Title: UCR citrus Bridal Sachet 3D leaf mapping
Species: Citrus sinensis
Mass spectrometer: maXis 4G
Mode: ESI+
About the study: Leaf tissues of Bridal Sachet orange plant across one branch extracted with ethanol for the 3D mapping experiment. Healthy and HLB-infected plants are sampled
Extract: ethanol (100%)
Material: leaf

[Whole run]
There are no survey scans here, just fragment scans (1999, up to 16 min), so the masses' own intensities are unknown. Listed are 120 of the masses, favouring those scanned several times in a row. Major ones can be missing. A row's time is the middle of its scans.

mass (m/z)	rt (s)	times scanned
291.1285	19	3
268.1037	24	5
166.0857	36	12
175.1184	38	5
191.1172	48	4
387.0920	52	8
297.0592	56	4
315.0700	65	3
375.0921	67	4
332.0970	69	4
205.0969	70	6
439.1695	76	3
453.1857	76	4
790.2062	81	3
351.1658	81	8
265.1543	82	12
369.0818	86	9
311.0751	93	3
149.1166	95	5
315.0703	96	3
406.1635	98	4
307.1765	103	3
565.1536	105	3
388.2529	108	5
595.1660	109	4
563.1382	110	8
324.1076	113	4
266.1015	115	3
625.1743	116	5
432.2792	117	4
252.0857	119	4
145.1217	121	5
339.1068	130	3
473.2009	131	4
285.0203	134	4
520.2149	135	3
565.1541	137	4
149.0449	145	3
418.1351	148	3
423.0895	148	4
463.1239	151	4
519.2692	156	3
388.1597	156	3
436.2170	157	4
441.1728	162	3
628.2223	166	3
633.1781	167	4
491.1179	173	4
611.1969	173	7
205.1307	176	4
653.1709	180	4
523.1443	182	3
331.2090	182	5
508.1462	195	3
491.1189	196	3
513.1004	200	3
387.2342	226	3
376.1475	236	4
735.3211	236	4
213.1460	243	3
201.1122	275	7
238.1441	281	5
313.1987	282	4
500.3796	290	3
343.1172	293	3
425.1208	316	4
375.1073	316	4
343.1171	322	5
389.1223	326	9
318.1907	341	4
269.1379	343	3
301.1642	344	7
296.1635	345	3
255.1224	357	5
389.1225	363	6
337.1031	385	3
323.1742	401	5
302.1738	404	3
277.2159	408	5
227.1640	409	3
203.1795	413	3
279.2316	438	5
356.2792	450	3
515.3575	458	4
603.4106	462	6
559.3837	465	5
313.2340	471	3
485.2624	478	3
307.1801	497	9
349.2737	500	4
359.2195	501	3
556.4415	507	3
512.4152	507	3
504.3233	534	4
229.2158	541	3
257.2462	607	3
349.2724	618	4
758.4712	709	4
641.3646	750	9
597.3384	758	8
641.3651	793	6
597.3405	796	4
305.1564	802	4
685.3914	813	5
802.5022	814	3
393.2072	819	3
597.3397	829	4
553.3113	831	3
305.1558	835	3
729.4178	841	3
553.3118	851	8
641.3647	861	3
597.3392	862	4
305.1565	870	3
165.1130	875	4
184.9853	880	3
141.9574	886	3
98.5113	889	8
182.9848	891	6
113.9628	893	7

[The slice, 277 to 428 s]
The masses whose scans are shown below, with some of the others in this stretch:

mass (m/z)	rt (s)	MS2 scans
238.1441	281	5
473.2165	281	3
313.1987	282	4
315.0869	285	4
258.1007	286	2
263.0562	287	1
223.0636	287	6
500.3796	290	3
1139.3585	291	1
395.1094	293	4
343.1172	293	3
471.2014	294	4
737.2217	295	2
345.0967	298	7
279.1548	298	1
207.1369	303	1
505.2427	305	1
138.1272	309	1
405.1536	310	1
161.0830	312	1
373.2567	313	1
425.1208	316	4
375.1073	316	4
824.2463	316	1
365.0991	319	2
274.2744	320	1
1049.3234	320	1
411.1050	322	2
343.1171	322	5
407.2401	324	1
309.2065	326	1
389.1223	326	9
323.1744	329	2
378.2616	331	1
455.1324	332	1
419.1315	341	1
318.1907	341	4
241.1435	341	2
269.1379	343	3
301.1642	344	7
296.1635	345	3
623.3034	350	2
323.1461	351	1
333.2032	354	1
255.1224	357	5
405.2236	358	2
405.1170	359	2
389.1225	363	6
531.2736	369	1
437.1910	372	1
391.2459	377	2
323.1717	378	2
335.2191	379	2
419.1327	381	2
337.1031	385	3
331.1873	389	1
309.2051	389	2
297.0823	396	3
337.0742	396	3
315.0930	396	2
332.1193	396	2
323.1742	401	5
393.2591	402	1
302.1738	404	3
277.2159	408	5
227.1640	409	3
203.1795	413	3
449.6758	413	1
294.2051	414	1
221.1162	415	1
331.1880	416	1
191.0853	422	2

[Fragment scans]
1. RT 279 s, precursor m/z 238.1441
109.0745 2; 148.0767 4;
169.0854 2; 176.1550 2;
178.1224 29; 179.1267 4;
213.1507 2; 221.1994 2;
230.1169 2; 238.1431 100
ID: Tentative composition C13H20NO3+. (p = 0.64).
Assigned peaks: 169.0854: C9H13O3+ | 178.1224: C11H16NO+ | 238.1431: C13H20NO3+ precursor

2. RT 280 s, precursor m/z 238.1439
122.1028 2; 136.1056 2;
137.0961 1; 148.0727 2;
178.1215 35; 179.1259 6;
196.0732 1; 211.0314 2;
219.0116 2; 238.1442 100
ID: Likely formula C13H19NO3 ([M+H]+, ion C13H20NO3+). A better scan would help confirm this. (p = 0.79).
Assigned peaks: 137.0961: C9H13O+ | 178.1215: C11H16NO+ | 238.1442: C13H20NO3+ precursor

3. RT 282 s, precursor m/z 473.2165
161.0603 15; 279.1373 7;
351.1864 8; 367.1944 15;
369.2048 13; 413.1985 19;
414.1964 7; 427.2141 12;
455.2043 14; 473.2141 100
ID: Tentative composition C26H33O8+.

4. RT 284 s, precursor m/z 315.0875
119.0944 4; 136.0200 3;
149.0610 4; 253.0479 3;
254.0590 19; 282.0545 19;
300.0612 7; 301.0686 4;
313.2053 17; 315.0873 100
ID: Composition C17H15O6+; not identified further. A better scan would help confirm this.

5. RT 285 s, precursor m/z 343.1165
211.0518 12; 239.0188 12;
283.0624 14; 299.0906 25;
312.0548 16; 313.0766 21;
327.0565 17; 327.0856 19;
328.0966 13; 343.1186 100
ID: Likely formula C19H18O6 ([M+H]+, ion C19H19O6+).

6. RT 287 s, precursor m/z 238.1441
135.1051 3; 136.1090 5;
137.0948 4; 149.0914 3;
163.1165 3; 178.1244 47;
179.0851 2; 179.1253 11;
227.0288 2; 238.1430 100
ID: Composition C13H20NO3+; not identified further. A better scan would help confirm this.

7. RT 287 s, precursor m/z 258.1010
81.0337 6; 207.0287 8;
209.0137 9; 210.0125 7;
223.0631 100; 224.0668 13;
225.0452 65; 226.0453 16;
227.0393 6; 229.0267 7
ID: Reads as siloxane background ion. (p = 0.95)

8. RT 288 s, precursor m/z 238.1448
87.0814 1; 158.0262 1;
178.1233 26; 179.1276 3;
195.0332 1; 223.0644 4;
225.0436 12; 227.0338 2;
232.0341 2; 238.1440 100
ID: Likely formula C13H19NO3 ([M+H]+, ion C13H20NO3+). A better scan would help confirm this. (p = 0.78).
Assigned peaks: 178.1233: C11H16NO+ | 238.1440: C13H20NO3+ precursor

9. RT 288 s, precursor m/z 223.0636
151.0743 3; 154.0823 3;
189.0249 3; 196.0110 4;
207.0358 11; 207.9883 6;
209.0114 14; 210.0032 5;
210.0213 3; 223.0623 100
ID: Reads as siloxane background ion. A better scan would help confirm this. (p = 0.93)

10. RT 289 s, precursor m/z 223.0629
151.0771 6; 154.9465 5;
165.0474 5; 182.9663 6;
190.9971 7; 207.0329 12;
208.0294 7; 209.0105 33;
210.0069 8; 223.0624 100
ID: Reads as siloxane background ion. A better scan would help confirm this. (p = 0.93)

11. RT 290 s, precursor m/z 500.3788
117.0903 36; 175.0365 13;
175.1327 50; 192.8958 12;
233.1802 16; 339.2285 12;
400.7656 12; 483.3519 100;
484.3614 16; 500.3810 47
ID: [M+NH4]+ of C24H50O9; a weak lead is PPG (8), CC(O)COC(C)COC(C)COC(C)COC(C)COC(C)COC(C)COC(C)CO or something close to it. (p = 0.58).
Assigned peaks: 117.0903: C6H13O2+ | 175.1327: C9H19O3+ | 483.3519: C24H51O9+ | 500.3810: C24H54NO9+ precursor
Structure candidates for C24H50O9 [M+NH4]+, most likely first: 43% PPG (8), CC(O)COC(C)COC(C)COC(C)COC(C)COC(C)COC(C)COC(C)CO | 57% something else

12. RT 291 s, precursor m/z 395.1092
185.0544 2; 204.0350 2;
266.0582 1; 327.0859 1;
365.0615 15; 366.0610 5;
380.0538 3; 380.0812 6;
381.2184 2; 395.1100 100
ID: Composition C20H20NaO7+; not identified further. A better scan would help confirm this.

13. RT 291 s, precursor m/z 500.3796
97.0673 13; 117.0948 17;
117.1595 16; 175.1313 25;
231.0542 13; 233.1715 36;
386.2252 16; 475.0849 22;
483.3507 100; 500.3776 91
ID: Composition C24H54NO9+; not identified further. A better scan would help confirm this.

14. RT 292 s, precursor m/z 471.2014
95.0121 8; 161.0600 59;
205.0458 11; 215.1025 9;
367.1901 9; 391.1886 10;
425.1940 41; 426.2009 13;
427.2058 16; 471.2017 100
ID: Likely Limonin, CC1(C)OC2CC(=O)OCC23C1CC(=O)C1(C)C3CCC2(C)C(c3ccoc3)OC(=O)C3OC321 or a close isomer (C26H30O8, [M+H]+). (p = 0.90).
Assigned peaks: 95.0121: C5H3O2+ | 161.0600: C10H9O2+ | 367.1901: C23H27O4+ | 391.1886: C25H27O4+ | 425.1940: C25H29O6+ | 426.2009: C25H30O6+• | 471.2017: C26H31O8+ precursor
Structure candidates for C26H30O8 [M+H]+, most likely first: 34% Limonin, CC1(C)OC2CC(=O)OCC23C1CC(=O)C1(C)C3CCC2(C)C(c3ccoc3)OC(=O)C3OC321 | 8% CC1(O)CC2CC(=O)OCC23C1CC(=O)C1(C)C3CCC2(C)C(c3ccoc3)OC(=O)C3OC321 | 6% CC1(C)OC2CC(=O)OCC23C1CC(=O)C1(C)C3CCC2(C)C(c3ccco3)OC(=O)C3OC321 | 4% CC1(C)OC2CCC(=O)OC23C1CC(=O)C1(C)C3CCC2(C)C(c3ccoc3)OC(=O)C3OC321 | 4% CC1(C)OC2CC(=O)OCC23C1C(=O)CC1(C)C3CCC2(C)C(c3ccoc3)OC(=O)C3OC321 | 44% something else

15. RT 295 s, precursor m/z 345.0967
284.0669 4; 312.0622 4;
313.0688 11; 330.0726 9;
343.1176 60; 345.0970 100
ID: Composition C18H17O7+; not identified further.

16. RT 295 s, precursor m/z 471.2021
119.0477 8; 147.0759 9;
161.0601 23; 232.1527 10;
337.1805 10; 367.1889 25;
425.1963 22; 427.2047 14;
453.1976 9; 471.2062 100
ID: Neutral losses: CH2O2 to 425.1963. Small ions: 147.0759 C5H11N2O3+. Tentative formulas, best first: C27H27N4O4+, score 0.23. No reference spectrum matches.

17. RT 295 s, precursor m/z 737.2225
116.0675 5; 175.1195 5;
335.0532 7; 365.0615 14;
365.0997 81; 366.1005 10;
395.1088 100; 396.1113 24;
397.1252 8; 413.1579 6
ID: Tentative composition C32H42NaO18+. A better scan would help confirm this. (p = 0.77)

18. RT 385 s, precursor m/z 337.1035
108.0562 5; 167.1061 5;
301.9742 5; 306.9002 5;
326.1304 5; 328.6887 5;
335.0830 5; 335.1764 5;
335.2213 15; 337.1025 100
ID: Tentative composition C18H18NaO5+. Another ion of the same compound would help confirm this.

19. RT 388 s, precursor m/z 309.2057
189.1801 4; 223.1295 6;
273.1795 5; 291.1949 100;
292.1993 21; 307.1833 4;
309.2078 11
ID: Likely formula C18H28O4 ([M+H]+, ion C18H29O4+). (p = 0.84).
Assigned peaks: 291.1949: C18H27O3+ | 309.2078: C18H29O4+ precursor

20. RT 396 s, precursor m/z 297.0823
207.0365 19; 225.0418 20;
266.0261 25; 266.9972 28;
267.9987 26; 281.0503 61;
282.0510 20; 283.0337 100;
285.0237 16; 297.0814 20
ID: No formula scored well. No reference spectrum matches.

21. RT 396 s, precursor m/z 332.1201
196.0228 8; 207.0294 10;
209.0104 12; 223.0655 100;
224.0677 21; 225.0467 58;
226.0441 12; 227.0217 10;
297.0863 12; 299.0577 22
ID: Reads as siloxane background ion. (p = 0.95)

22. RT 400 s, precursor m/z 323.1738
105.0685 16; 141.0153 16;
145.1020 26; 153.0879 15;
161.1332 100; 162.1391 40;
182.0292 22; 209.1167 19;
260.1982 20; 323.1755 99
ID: Likely formula C20H22N2O2 ([M+H]+, ion C20H23N2O2+). A better scan would help confirm this. (p = 0.75).
Assigned peaks: 145.1020: C11H13+ | 161.1332: C12H17+ | 323.1755: C20H23N2O2+ precursor
Structure candidates for C20H22N2O2 [M+H]+, most likely first: 10% N-[2-(4-tert-butylphenyl)ethyl]-2-cyano-4-hydroxybenzamide, CC(C)(C)c1ccc(CCNC(=O)c2ccc(O)cc2C#N)cc1 | 90% something else

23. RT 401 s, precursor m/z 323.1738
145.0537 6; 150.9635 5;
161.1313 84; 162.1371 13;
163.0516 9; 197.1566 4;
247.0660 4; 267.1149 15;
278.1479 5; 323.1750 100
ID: Likely formula C20H22N2O2 ([M+H]+, ion C20H23N2O2+). A better scan would help confirm this. (p = 0.74).
Assigned peaks: 161.1313: C12H17+ | 323.1750: C20H23N2O2+ precursor
Structure candidates for C20H22N2O2 [M+H]+, most likely first: 10% N-[2-(4-tert-butylphenyl)ethyl]-2-cyano-4-hydroxybenzamide, CC(C)(C)c1ccc(CCNC(=O)c2ccc(O)cc2C#N)cc1 | 90% something else

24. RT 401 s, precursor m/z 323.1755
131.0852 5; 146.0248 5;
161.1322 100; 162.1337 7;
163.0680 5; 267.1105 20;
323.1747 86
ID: Likely formula C20H22N2O2 ([M+H]+, ion C20H23N2O2+). A better scan would help confirm this. (p = 0.89).
Assigned peaks: 131.0852: C10H11+ | 161.1322: C12H17+ | 323.1747: C20H23N2O2+ precursor

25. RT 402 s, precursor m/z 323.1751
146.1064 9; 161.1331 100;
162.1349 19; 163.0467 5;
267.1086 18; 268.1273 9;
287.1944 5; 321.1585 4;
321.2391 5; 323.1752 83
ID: Likely formula C20H22N2O2 ([M+H]+, ion C20H23N2O2+). A better scan would help confirm this. (p = 0.89).
Assigned peaks: 161.1331: C12H17+ | 323.1752: C20H23N2O2+ precursor

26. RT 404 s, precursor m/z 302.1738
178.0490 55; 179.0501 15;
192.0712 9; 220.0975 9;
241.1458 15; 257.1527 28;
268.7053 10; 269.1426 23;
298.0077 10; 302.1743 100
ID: Tentative composition C18H24NO3+.

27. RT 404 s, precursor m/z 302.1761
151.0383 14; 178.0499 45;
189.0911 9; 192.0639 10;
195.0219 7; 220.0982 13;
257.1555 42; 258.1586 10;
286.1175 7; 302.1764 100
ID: Tentative composition C18H24NO3+. A better scan would help confirm this.

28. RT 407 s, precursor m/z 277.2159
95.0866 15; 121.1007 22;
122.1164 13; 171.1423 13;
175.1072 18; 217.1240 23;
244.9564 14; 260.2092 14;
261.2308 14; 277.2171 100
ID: Tentative composition C18H29O2+.

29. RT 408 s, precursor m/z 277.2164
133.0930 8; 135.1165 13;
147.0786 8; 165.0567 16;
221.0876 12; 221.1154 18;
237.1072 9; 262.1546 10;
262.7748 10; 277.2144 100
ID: Tentative composition C18H29O2+.

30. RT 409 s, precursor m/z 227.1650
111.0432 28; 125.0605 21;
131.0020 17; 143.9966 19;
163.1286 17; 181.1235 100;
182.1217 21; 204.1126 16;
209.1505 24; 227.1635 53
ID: Composition C13H23O3+; not identified further. A better scan would help confirm this.

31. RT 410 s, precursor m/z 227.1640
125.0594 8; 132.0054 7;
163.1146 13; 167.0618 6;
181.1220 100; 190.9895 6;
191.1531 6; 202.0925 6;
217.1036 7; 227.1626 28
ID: Likely formula C13H22O3 ([M+H]+, ion C13H23O3+). (p = 0.73).
Assigned peaks: 125.0594: C7H9O2+ | 181.1220: C11H17O2+ | 227.1626: C13H23O3+ precursor
Structure candidates for C13H22O3 [M+H]+, most likely first: 19% ethyl 6-(2-oxocyclopentyl)hexanoate, CCOC(=O)CCCCCC1CCCC1=O | 12% 2-ethoxy-6-hexyl-2H-pyran-5-one, CCCCCCC1OC(OCC)C=CC1=O | 4% ethyl 2,6-dimethyl-9-oxonon-5-enoate, CCOC(=O)C(C)CCC=C(C)CCC=O | 65% something else

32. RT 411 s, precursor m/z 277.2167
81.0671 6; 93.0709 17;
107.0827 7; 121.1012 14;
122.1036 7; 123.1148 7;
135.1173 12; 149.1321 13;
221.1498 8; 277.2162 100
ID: Composition C18H29O2+; not identified further.

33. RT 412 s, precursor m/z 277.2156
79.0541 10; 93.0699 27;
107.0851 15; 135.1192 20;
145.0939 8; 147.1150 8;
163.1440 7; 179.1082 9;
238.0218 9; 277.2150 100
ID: Composition C18H29O2+; not identified further.

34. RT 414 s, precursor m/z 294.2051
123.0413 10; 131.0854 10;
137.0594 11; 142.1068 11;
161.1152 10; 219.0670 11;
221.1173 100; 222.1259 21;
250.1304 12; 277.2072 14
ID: Composition C17H28NO3+; not identified further. (p = 1.00).
Assigned peaks: 131.0854: C10H11+ | 137.0594: C8H9O2+ | 221.1173: C13H17O3+ | 222.1259: C13H18O3+•

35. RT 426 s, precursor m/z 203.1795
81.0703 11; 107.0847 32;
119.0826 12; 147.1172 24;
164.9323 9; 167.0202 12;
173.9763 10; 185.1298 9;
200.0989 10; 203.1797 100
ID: Composition C15H23+; not identified further.

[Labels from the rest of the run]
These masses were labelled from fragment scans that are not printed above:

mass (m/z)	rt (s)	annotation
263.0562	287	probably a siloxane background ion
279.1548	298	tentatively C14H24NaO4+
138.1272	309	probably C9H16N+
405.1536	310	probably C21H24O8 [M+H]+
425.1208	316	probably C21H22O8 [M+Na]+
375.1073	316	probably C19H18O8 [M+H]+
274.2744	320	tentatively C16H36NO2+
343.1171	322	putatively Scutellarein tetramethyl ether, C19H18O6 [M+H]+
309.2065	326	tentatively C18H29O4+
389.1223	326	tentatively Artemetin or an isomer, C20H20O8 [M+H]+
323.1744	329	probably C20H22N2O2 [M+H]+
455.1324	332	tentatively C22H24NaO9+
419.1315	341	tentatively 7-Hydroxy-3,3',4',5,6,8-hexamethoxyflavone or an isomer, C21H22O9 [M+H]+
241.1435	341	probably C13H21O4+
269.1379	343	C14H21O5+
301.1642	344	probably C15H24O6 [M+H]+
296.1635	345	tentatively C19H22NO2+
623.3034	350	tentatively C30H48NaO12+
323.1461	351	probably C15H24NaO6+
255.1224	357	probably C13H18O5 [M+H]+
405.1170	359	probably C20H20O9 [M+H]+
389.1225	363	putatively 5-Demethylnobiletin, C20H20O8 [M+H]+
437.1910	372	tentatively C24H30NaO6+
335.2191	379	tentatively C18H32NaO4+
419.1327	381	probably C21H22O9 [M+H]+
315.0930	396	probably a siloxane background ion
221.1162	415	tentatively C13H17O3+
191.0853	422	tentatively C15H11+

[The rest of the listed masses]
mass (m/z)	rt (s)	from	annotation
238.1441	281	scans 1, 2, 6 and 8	probably C13H19NO3 [M+H]+
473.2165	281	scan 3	tentatively C26H33O8+
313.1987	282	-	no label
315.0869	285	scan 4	probably C17H15O6+
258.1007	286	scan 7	probably a siloxane background ion
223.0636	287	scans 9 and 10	probably a siloxane background ion
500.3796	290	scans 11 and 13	tentatively PPG (8) or an isomer, C24H50O9 [M+NH4]+, usually a lab contaminant
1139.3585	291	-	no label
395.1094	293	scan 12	probably C20H20NaO7+
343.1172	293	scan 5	probably C19H18O6 [M+H]+
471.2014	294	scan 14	likely Limonin or an isomer, C26H30O8 [M+H]+
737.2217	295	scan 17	tentatively C32H42NaO18+
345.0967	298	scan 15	probably C18H17O7+
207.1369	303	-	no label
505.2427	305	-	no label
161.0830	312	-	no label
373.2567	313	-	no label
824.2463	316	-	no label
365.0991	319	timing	probably [M+Na]+ of the molecule that gives 343.1171 (putatively Scutellarein tetramethyl ether)
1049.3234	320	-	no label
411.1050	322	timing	probably [M+Na]+ of the molecule that gives 389.1223 (tentatively Artemetin or an isomer)
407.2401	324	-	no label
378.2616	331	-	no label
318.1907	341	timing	probably [M+NH4]+ of the molecule that gives 301.1642 (C15H24O6)
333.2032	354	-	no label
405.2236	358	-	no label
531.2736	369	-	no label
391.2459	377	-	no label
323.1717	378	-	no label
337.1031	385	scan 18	tentatively C18H18NaO5+
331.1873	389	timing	probably [M+Na]+ of the molecule that gives 309.2051 (C18H28O4)
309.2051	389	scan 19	probably C18H28O4 [M+H]+
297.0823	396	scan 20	no label
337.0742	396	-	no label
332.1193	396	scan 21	probably a siloxane background ion
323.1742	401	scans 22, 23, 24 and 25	probably C20H22N2O2 [M+H]+
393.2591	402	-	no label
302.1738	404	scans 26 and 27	tentatively C18H24NO3+
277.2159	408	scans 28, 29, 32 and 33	tentatively C18H29O2+
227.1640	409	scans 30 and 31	probably C13H22O3 [M+H]+
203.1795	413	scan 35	probably C15H23+
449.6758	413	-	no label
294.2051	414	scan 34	C17H28NO3+
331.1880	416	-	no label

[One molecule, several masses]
- At 322 s, 2 masses probably come from one molecule, putatively Scutellarein tetramethyl ether (C19H18O6): 343.1171 [M+H]+ and 365.0991 [M+Na]+.
- At 326 s, 2 masses probably come from one molecule, tentatively Artemetin or an isomer (C20H20O8): 389.1223 [M+H]+ and 411.1050 [M+Na]+.
- At 344 s, 2 masses probably come from one molecule, C15H24O6: 301.1642 [M+H]+ and 318.1907 [M+NH4]+.
- At 389 s, 2 masses probably come from one molecule, C18H28O4: 309.2051 [M+H]+ and 331.1873 [M+Na]+.